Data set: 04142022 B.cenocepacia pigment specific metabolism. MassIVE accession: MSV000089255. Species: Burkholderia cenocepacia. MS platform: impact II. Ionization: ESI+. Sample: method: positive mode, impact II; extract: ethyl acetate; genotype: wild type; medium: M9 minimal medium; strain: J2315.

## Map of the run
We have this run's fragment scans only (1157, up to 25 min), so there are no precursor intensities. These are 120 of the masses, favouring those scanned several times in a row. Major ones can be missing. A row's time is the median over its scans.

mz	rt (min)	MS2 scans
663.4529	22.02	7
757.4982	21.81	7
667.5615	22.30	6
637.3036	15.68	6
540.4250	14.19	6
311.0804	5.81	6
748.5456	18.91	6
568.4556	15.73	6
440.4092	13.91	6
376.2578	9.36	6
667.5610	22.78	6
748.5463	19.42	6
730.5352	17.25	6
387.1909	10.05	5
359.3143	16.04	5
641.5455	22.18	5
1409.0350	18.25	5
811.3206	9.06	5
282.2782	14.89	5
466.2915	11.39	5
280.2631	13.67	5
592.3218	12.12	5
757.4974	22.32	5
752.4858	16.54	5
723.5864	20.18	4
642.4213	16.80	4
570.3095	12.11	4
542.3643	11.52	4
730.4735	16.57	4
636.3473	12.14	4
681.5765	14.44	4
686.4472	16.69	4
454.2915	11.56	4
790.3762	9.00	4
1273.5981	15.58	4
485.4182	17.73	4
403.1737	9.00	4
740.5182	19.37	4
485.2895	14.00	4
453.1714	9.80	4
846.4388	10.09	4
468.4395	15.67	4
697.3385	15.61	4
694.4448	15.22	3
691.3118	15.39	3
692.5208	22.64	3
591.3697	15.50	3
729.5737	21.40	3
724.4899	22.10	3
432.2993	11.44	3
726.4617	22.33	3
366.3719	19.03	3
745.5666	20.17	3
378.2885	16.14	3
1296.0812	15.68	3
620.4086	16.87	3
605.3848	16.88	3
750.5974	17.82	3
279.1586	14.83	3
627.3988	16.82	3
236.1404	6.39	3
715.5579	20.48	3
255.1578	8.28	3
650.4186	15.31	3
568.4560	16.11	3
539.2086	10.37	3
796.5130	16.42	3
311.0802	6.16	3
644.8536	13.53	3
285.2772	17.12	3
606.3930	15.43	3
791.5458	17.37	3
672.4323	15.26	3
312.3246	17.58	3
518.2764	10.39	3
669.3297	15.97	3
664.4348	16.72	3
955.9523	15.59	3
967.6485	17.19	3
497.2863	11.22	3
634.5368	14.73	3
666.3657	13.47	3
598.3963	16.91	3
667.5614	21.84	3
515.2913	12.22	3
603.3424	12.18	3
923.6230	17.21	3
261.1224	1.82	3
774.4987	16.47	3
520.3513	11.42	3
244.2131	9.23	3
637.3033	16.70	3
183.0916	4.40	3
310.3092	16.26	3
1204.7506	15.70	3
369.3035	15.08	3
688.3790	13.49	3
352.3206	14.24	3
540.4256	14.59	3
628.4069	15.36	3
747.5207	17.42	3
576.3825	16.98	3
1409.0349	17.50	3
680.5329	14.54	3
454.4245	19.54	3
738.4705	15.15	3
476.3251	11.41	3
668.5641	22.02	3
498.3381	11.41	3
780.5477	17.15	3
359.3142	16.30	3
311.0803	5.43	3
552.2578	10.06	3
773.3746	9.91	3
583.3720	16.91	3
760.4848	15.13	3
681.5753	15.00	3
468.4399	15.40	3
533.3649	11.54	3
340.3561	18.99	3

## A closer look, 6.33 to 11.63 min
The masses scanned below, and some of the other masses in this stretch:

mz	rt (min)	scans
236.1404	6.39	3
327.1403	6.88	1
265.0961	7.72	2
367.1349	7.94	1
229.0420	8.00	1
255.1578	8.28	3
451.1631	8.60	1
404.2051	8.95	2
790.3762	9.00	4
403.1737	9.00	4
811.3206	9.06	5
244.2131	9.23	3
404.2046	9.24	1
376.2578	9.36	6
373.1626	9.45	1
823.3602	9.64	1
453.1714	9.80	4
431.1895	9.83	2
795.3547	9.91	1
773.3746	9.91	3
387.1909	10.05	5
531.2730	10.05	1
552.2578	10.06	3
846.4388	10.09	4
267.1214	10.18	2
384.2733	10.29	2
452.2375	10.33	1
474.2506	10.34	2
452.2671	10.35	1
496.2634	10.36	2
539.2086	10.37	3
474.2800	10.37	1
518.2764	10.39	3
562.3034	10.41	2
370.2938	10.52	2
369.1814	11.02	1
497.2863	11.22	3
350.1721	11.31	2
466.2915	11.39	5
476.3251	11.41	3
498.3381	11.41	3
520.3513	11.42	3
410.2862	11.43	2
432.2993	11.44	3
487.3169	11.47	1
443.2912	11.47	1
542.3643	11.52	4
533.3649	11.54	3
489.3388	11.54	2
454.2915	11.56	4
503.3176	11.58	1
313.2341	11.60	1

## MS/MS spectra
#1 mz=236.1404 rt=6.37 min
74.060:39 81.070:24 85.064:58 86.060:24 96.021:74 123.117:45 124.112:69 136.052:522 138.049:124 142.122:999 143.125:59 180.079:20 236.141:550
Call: By mass alone: 124.112 C8H14N+. Formula candidates: C12H18N3O2+ 0.09.

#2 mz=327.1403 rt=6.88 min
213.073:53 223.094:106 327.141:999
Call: Ion C14H24NaO7+, likely [M+Na]+ of C14H24O7; structure open.
Ranked candidates for C14H24O7 [M+Na]+:
  35% CCOC(=O)CC(C)OC(=O)CC(C)OC(=O)CC(C)O
  65% something else
Peak assignments:
  213.073: C8H14NaO5+ (loss of C6H10O2)
  223.094: C10H16NaO4+ (loss of C4H8O3)
  327.141: C14H24NaO7+ (precursor)

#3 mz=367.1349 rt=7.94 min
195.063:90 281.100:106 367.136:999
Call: Ion formula C16H24NaO8+; adduct and structure open.
Peak assignments:
  195.063: C8H12NaO4+ (loss of C8H12O4)
  367.136: C16H24NaO8+ (precursor)

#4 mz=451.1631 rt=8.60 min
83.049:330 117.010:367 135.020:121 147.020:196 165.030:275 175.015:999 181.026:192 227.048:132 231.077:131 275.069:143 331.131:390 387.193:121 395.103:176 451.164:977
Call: Tentative composition C19H33O8P2+.
Peak assignments:
  83.049: C5H7O+
  135.020: C4H8O3P+
  147.020: C5H8O3P+
  165.030: C5H10O4P+
  175.015: C6H8O4P+
  181.026: C5H10O5P+
  231.077: C10H16O4P+
  395.103: C15H25O8P2+ (loss of C4H8)
  451.164: C19H33O8P2+ (precursor)

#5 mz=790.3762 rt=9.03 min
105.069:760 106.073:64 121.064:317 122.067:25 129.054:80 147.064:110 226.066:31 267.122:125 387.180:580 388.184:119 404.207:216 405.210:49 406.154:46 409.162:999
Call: Tentative composition C44H56NO12+. Another ion of the same compound would help confirm this.
Peak assignments:
  105.069: C8H9+
  121.064: C8H9O+
  129.054: C6H9O3+
  147.064: C6H11O4+
  267.122: C14H19O5+
  387.180: C22H27O6+
  404.207: C22H30NO6+
  409.162: C24H25O6+

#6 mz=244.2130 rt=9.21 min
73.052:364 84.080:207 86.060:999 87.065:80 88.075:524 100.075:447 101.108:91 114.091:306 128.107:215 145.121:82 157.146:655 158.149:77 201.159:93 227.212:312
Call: By mass alone: 101.108 C5H13N2+. Formula candidates: C11H26N5O+ 0.13.

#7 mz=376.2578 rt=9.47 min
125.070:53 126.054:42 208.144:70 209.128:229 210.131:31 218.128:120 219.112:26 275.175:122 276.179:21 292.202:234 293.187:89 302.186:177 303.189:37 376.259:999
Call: Likely CC(C)(C)C(=O)Nc1cc(NC(=O)C(C)(C)C)cc(NC(=O)C(C)(C)C)c1 (C21H33N3O3, [M+H]+). Class: Benzene and substituted derivatives.
Ranked candidates for C21H33N3O3 [M+H]+:
  71% CC(C)(C)C(=O)Nc1cc(NC(=O)C(C)(C)C)cc(NC(=O)C(C)(C)C)c1
  29% something else
Peak assignments:
  125.070: C6H9N2O+
  126.054: C6H8NO2+
  208.144: C11H18N3O+ (loss of C10H16O2)
  209.128: C11H17N2O2+ (loss of C10H17NO)
  218.128: C12H16N3O+ (loss of C9H18O2)
  219.112: C12H15N2O2+ (loss of C9H19NO)
  275.175: C16H23N2O2+ (piece *c1cc(NC(=O)C(C)(C)C)cc(NC(=O)C(C)(C)C)c1)
  292.202: C16H26N3O2+ (piece *Nc1cc(NC(=O)C(C)(C)C)cc(NC(=O)C(C)(C)C)c1)
  302.186: C17H24N3O2+ (loss of C4H10O)
  376.259: C21H34N3O3+ (precursor)

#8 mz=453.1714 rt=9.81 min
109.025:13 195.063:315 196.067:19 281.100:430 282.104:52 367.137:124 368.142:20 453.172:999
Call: [M+Na]+ of C20H30O10; best candidate, uncertain: CC1CC(=O)OC(C)CC(=O)OC(C)CC(=O)OC(C)CC(=O)OC(C)CC(=O)O1. Class: Carboxylic acids and derivatives.
Ranked candidates for C20H30O10 [M+Na]+:
  51% CC1CC(=O)OC(C)CC(=O)OC(C)CC(=O)OC(C)CC(=O)OC(C)CC(=O)O1
  4% CCC1OC(=O)C(CC)OC(=O)C(CC)OC(=O)C(CC)OC(=O)C(CC)OC1=O
  45% something else
Peak assignments:
  195.063: C8H12NaO4+
  453.172: C20H30NaO10+ (precursor)

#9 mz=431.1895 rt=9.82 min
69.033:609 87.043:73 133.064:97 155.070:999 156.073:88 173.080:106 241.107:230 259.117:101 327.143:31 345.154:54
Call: Comes out with scan 8, and together they fit one molecule, C20H30O10, as [M+Na]+ there and [M+H]+ here. [M+H]+ of C20H30O10; best candidate, uncertain: CC1CC(=O)OC(C)CC(=O)OC(C)CC(=O)OC(C)CC(=O)OC(C)CC(=O)O1. Class: Carboxylic acids and derivatives.
Ranked candidates for C20H30O10 [M+H]+:
  56% CC1CC(=O)OC(C)CC(=O)OC(C)CC(=O)OC(C)CC(=O)OC(C)CC(=O)O1
  44% something else
Peak assignments:
  69.033: C4H5O+
  87.043: C4H7O2+
  133.064: C9H9O+
  155.070: C8H11O3+
  173.080: C8H13O4+
  241.107: C12H17O5+ (loss of C8H14O5)
  259.117: C12H19O6+ (loss of C8H12O4)
  345.154: C16H25O8+ (loss of C4H6O2)

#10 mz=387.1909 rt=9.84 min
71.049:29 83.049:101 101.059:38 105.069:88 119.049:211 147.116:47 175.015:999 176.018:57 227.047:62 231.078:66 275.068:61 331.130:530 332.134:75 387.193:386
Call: Tentative composition C19H32O6P+.
Ranked candidates for C19H31O6P [M+H]+:
  18% CC(C)(C)c1ccc(OP2(=O)OCC(CO)(CO)CO2)c(C(C)(C)C)c1 (in silico)
  82% something else
Peak assignments:
  83.049: C5H7O+
  105.069: C8H9+
  119.049: C8H7O+
  147.116: C11H15+
  175.015: C6H8O4P+
  227.047: C10H12O4P+ (loss of C9H20O2)
  231.078: C10H16O4P+ (loss of C9H16O2)
  275.068: C11H16O6P+ (loss of C8H16)
  331.130: C15H24O6P+ (loss of C4H8)
  387.193: C19H32O6P+ (precursor)

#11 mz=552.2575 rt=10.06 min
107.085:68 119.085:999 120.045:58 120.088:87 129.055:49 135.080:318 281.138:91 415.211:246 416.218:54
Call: By mass alone: 119.085 C9H11+, 107.085 C8H11+.

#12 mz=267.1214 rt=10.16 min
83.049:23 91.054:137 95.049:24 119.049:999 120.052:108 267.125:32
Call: Ion C14H19O5+, likely [M+H]+ of C14H18O5; structure open.
Peak assignments:
  91.054: C7H7+ (loss of C7H12O5)
  119.049: C8H7O+ (loss of C6H12O4)
  267.125: C14H19O5+ (precursor)

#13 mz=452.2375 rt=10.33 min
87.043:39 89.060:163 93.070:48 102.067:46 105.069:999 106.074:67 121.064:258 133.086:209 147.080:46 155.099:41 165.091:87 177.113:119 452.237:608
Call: Formula candidates: C18H40NNaO8P+ 0.79; C22H34N3O7+ 0.09. The first would be C18H40NO8P as [M+Na]+. If C18H40NNaO8P+: assigned product ions: 177.113 C8H17O4+, 165.091 C10H13O2+, 147.080 C10H11O+, 133.086 C6H13O3+, 121.064 C8H9O+, 105.069 C8H9+, 93.070 C7H9+, 89.060 C4H9O2+.

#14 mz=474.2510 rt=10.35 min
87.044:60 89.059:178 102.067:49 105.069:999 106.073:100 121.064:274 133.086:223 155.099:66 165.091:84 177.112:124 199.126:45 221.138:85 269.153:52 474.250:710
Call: By mass alone: 105.069 C8H9+, 89.059 C4H9O2+, 87.044 C4H7O2+. Often a marker: 89.059 (polyethylene glycol unit); isomers are possible.

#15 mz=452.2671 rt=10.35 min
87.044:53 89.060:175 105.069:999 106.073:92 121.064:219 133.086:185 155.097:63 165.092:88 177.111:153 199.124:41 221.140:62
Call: By mass alone: 105.069 C8H9+, 89.060 C4H9O2+, 87.044 C4H7O2+. Often a marker: 89.060 (polyethylene glycol unit); isomers are possible.

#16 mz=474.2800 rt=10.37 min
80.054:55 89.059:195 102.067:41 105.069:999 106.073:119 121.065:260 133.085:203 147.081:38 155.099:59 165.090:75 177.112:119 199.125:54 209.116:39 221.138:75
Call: By mass alone: 105.069 C8H9+, 89.059 C4H9O2+. Often a marker: 89.059 (polyethylene glycol unit); isomers are possible.

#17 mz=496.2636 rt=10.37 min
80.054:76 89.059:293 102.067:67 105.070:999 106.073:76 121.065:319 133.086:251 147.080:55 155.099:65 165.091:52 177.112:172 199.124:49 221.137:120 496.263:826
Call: By mass alone: 105.070 C8H9+, 89.059 C4H9O2+. Often a marker: 89.059 (polyethylene glycol unit); isomers are possible. Formula candidates: C22H43NO9P+ 0.12.

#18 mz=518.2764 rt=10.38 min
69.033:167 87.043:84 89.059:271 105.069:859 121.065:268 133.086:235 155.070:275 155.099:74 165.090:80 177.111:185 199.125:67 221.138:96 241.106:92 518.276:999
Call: By mass alone: 105.069 C8H9+, 89.059 C4H9O2+, 87.043 C4H7O2+. Often a marker: 89.059 (polyethylene glycol unit); isomers are possible.

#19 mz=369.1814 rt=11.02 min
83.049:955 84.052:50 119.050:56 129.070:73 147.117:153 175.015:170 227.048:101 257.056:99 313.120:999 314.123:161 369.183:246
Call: Tentative composition C19H30O5P+.
Ranked candidates for C19H29O5P [M+H]+:
  14% CC(C)(C)c1ccc(OP2(=O)OCC3(COC3)CO2)c(C(C)(C)C)c1 (in silico)
  86% something else
Peak assignments:
  83.049: C5H7O+
  119.050: C8H7O+
  129.070: C10H9+
  147.117: C11H15+
  175.015: C6H8O4P+ (loss of C13H22O)
  227.048: C10H12O4P+ (loss of C9H18O)
  257.056: C11H14O5P+ (loss of C8H16)
  313.120: C15H22O5P+ (loss of C4H8)
  369.183: C19H30O5P+ (precursor)

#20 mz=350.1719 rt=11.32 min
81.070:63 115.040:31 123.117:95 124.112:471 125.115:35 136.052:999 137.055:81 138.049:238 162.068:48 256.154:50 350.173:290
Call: By mass alone: 124.112 C8H14N+, 123.117 C9H15+, 81.070 C6H9+.

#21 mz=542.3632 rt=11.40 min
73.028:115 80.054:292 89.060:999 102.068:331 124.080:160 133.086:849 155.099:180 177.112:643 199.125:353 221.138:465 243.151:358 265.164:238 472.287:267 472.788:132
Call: Tentative composition C29H52NO8+. The call may need more than this one scan.
Peak assignments:
  73.028: C3H5O2+
  265.164: C12H25O6+
  472.287: C24H42NO8+ (loss of C5H10)

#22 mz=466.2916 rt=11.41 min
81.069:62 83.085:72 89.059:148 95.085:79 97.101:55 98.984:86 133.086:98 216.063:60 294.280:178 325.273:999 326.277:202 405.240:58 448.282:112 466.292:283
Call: Lipid: LPE 17:1 (C22H44NO7P, [M+H]+). Double-bond position and branching are not determined.
Peak assignments:
  81.069: C6H9+
  83.085: C6H11+
  89.059: C4H9O2+
  95.085: C7H11+
  97.101: C7H13+
  98.984: H4O4P+
  133.086: C6H13O3+
  216.063: C5H15NO6P+
  294.280: C19H36NO+ (loss of C3H9O6P)
  325.273: C20H37O3+ (loss of C2H8NO4P)
  405.240: C20H38O6P+ (loss of C2H7NO)
  448.282: C22H43NO6P+ (loss of H2O)
  466.292: C22H45NO7P+ (precursor)

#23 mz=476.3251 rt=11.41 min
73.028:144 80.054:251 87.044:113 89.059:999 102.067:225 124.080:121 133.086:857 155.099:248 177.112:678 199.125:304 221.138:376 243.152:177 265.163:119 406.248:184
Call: By mass alone: 89.059 C4H9O2+, 87.044 C4H7O2+, 73.028 C3H5O2+. Often a marker: 89.059 (polyethylene glycol unit); isomers are possible.

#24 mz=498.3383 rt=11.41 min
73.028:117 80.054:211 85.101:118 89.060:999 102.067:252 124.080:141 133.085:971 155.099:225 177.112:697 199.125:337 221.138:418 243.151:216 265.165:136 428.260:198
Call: By mass alone: 89.060 C4H9O2+, 85.101 C6H13+, 73.028 C3H5O2+. Often a marker: 89.060 (polyethylene glycol unit); isomers are possible.

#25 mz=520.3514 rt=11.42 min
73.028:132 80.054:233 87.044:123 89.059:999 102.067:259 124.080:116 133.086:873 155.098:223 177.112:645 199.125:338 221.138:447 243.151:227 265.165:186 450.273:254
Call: By mass alone: 89.059 C4H9O2+, 87.044 C4H7O2+, 73.028 C3H5O2+. Often a marker: 89.059 (polyethylene glycol unit); isomers are possible.

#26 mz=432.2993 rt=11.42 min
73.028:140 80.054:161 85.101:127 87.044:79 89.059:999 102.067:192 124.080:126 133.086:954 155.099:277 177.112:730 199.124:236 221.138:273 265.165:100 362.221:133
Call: By mass alone: 89.059 C4H9O2+, 87.044 C4H7O2+, 85.101 C6H13+, 73.028 C3H5O2+. Often a marker: 89.059 (polyethylene glycol unit); isomers are possible.

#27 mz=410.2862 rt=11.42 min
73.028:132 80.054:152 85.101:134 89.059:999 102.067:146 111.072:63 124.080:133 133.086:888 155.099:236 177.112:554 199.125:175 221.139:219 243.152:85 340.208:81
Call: By mass alone: 89.059 C4H9O2+, 85.101 C6H13+, 73.028 C3H5O2+. Often a marker: 89.059 (polyethylene glycol unit); isomers are possible.

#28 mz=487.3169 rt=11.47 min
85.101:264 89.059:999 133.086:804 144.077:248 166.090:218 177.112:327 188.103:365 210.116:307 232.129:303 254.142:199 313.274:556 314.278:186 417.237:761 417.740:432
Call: By mass alone: 89.059 C4H9O2+, 85.101 C6H13+. Often a marker: 89.059 (polyethylene glycol unit); isomers are possible. Formula candidates: C26H48O6P+ 0.35.

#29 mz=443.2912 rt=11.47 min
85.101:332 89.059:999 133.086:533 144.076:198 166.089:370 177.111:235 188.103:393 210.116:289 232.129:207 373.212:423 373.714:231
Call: By mass alone: 89.059 C4H9O2+, 85.101 C6H13+. Often a marker: 89.059 (polyethylene glycol unit); isomers are possible.

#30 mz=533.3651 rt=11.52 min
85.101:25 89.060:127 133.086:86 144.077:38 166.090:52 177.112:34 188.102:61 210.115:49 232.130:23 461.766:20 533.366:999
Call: [M+Na]+ of C26H54O9; a weak lead is CCCCCCCCCCOCCOCCOCCOCCOCCOCCOCCOCCO or something close to it.
Peak assignments:
  85.101: C6H13+
  89.060: C4H9O2+
  133.086: C6H13O3+
  177.112: C8H17O4+
  533.366: C26H54NaO9+ (precursor)

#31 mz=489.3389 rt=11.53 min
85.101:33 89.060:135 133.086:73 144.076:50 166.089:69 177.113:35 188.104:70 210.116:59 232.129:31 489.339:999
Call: By mass alone: 89.060 C4H9O2+, 85.101 C6H13+. Often a marker: 89.060 (polyethylene glycol unit); isomers are possible.

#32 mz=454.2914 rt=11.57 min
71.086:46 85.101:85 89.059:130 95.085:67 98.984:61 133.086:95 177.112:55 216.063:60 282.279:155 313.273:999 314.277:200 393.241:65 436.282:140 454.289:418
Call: Lipid: LPE 16:0 (C21H44NO7P, [M+H]+).
Peak assignments:
  71.086: C5H11+
  85.101: C6H13+
  89.059: C4H9O2+
  95.085: C7H11+
  98.984: H4O4P+
  133.086: C6H13O3+
  177.112: C8H17O4+
  216.063: C5H15NO6P+
  282.279: C18H36NO+ (loss of C3H9O6P)
  313.273: C19H37O3+ (loss of C2H8NO4P)
  393.241: C19H38O6P+ (loss of C2H7NO)
  436.282: C21H43NO6P+ (loss of H2O)
  454.289: C21H45NO7P+ (precursor)

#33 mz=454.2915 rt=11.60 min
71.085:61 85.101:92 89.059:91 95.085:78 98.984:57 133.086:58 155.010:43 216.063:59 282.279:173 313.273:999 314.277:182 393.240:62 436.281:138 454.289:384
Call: lysophosphatidylethanolamine; LPE 16:0; C21H44NO7P; [M+H]+.
Peak assignments:
  71.085: C5H11+
  85.101: C6H13+
  89.059: C4H9O2+
  95.085: C7H11+
  98.984: H4O4P+
  133.086: C6H13O3+
  155.010: C3H8O5P+
  216.063: C5H15NO6P+
  282.279: C18H36NO+ (loss of C3H9O6P)
  313.273: C19H37O3+ (loss of C2H8NO4P)
  393.240: C19H38O6P+ (loss of C2H7NO)
  436.281: C21H43NO6P+ (loss of H2O)
  454.289: C21H45NO7P+ (precursor)

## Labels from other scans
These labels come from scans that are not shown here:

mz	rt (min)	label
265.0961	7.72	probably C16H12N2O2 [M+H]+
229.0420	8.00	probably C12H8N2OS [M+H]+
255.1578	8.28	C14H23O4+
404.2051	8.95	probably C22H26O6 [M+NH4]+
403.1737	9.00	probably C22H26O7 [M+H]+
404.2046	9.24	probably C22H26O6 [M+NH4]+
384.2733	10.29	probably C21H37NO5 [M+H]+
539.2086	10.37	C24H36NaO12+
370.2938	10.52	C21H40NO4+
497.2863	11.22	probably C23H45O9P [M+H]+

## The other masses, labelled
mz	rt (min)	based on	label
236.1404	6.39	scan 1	unassigned
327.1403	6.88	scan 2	probably C14H24O7 [M+Na]+
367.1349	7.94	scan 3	C16H24NaO8+
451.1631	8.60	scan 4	tentatively C19H33O8P2+
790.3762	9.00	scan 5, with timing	probably [2M+NH4]+ of the molecule that gives 404.2051 (C22H26O6)
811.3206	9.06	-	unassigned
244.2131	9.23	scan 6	unassigned
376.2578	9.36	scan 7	likely CC(C)(C)C(=O)Nc1cc(NC(=O)C(C)(C)C)cc(NC(=O)C(C)(C)C)c1, C21H33N3O3 [M+H]+, usually a lab contaminant
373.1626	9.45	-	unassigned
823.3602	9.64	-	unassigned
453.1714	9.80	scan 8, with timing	probably [M+Na]+ of the molecule that gives 431.1895 (C20H30O10), usually a lab contaminant
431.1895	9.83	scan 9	tentatively CC1CC(=O)OC(C)CC(=O)OC(C)CC(=O)OC(C)CC(=O)OC(C)CC(=O)O1, C20H30O10 [M+H]+, usually a lab contaminant
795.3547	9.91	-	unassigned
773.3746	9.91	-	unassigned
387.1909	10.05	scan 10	tentatively C19H32O6P+
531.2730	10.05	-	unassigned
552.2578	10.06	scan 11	unassigned
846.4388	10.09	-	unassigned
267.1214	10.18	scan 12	probably C14H18O5 [M+H]+
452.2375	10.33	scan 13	unassigned
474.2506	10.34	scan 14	unassigned
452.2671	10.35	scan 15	unassigned
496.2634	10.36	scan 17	unassigned
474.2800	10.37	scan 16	unassigned
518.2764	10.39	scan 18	unassigned
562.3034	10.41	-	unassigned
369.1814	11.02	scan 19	tentatively C19H30O5P+
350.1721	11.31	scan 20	unassigned
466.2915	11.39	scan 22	LPE 17:1, C22H44NO7P [M+H]+
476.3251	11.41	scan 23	unassigned
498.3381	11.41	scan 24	unassigned
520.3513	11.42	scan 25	unassigned
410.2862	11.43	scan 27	unassigned
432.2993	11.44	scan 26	unassigned
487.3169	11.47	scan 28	unassigned
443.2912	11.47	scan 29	unassigned
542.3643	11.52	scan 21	tentatively C29H52NO8+
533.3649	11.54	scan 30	tentatively CCCCCCCCCCOCCOCCOCCOCCOCCOCCOCCOCCO or an isomer, C26H54O9 [M+Na]+, usually a lab contaminant
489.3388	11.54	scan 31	unassigned
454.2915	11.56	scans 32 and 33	LPE 16:0, C21H44NO7P [M+H]+
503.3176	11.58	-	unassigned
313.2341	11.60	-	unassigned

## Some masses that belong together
- At 8.95 min, 2 masses probably come from one molecule, C22H26O6: 404.2051 [M+NH4]+ and 790.3762 [2M+NH4]+.
- At 9.83 min, 2 masses probably come from one molecule, tentatively CC1CC(=O)OC(C)CC(=O)OC(C)CC(=O)OC(C)CC(=O)OC(C)CC(=O)O1 (C20H30O10), usually a lab contaminant: 431.1895 [M+H]+ and 453.1714 [M+Na]+.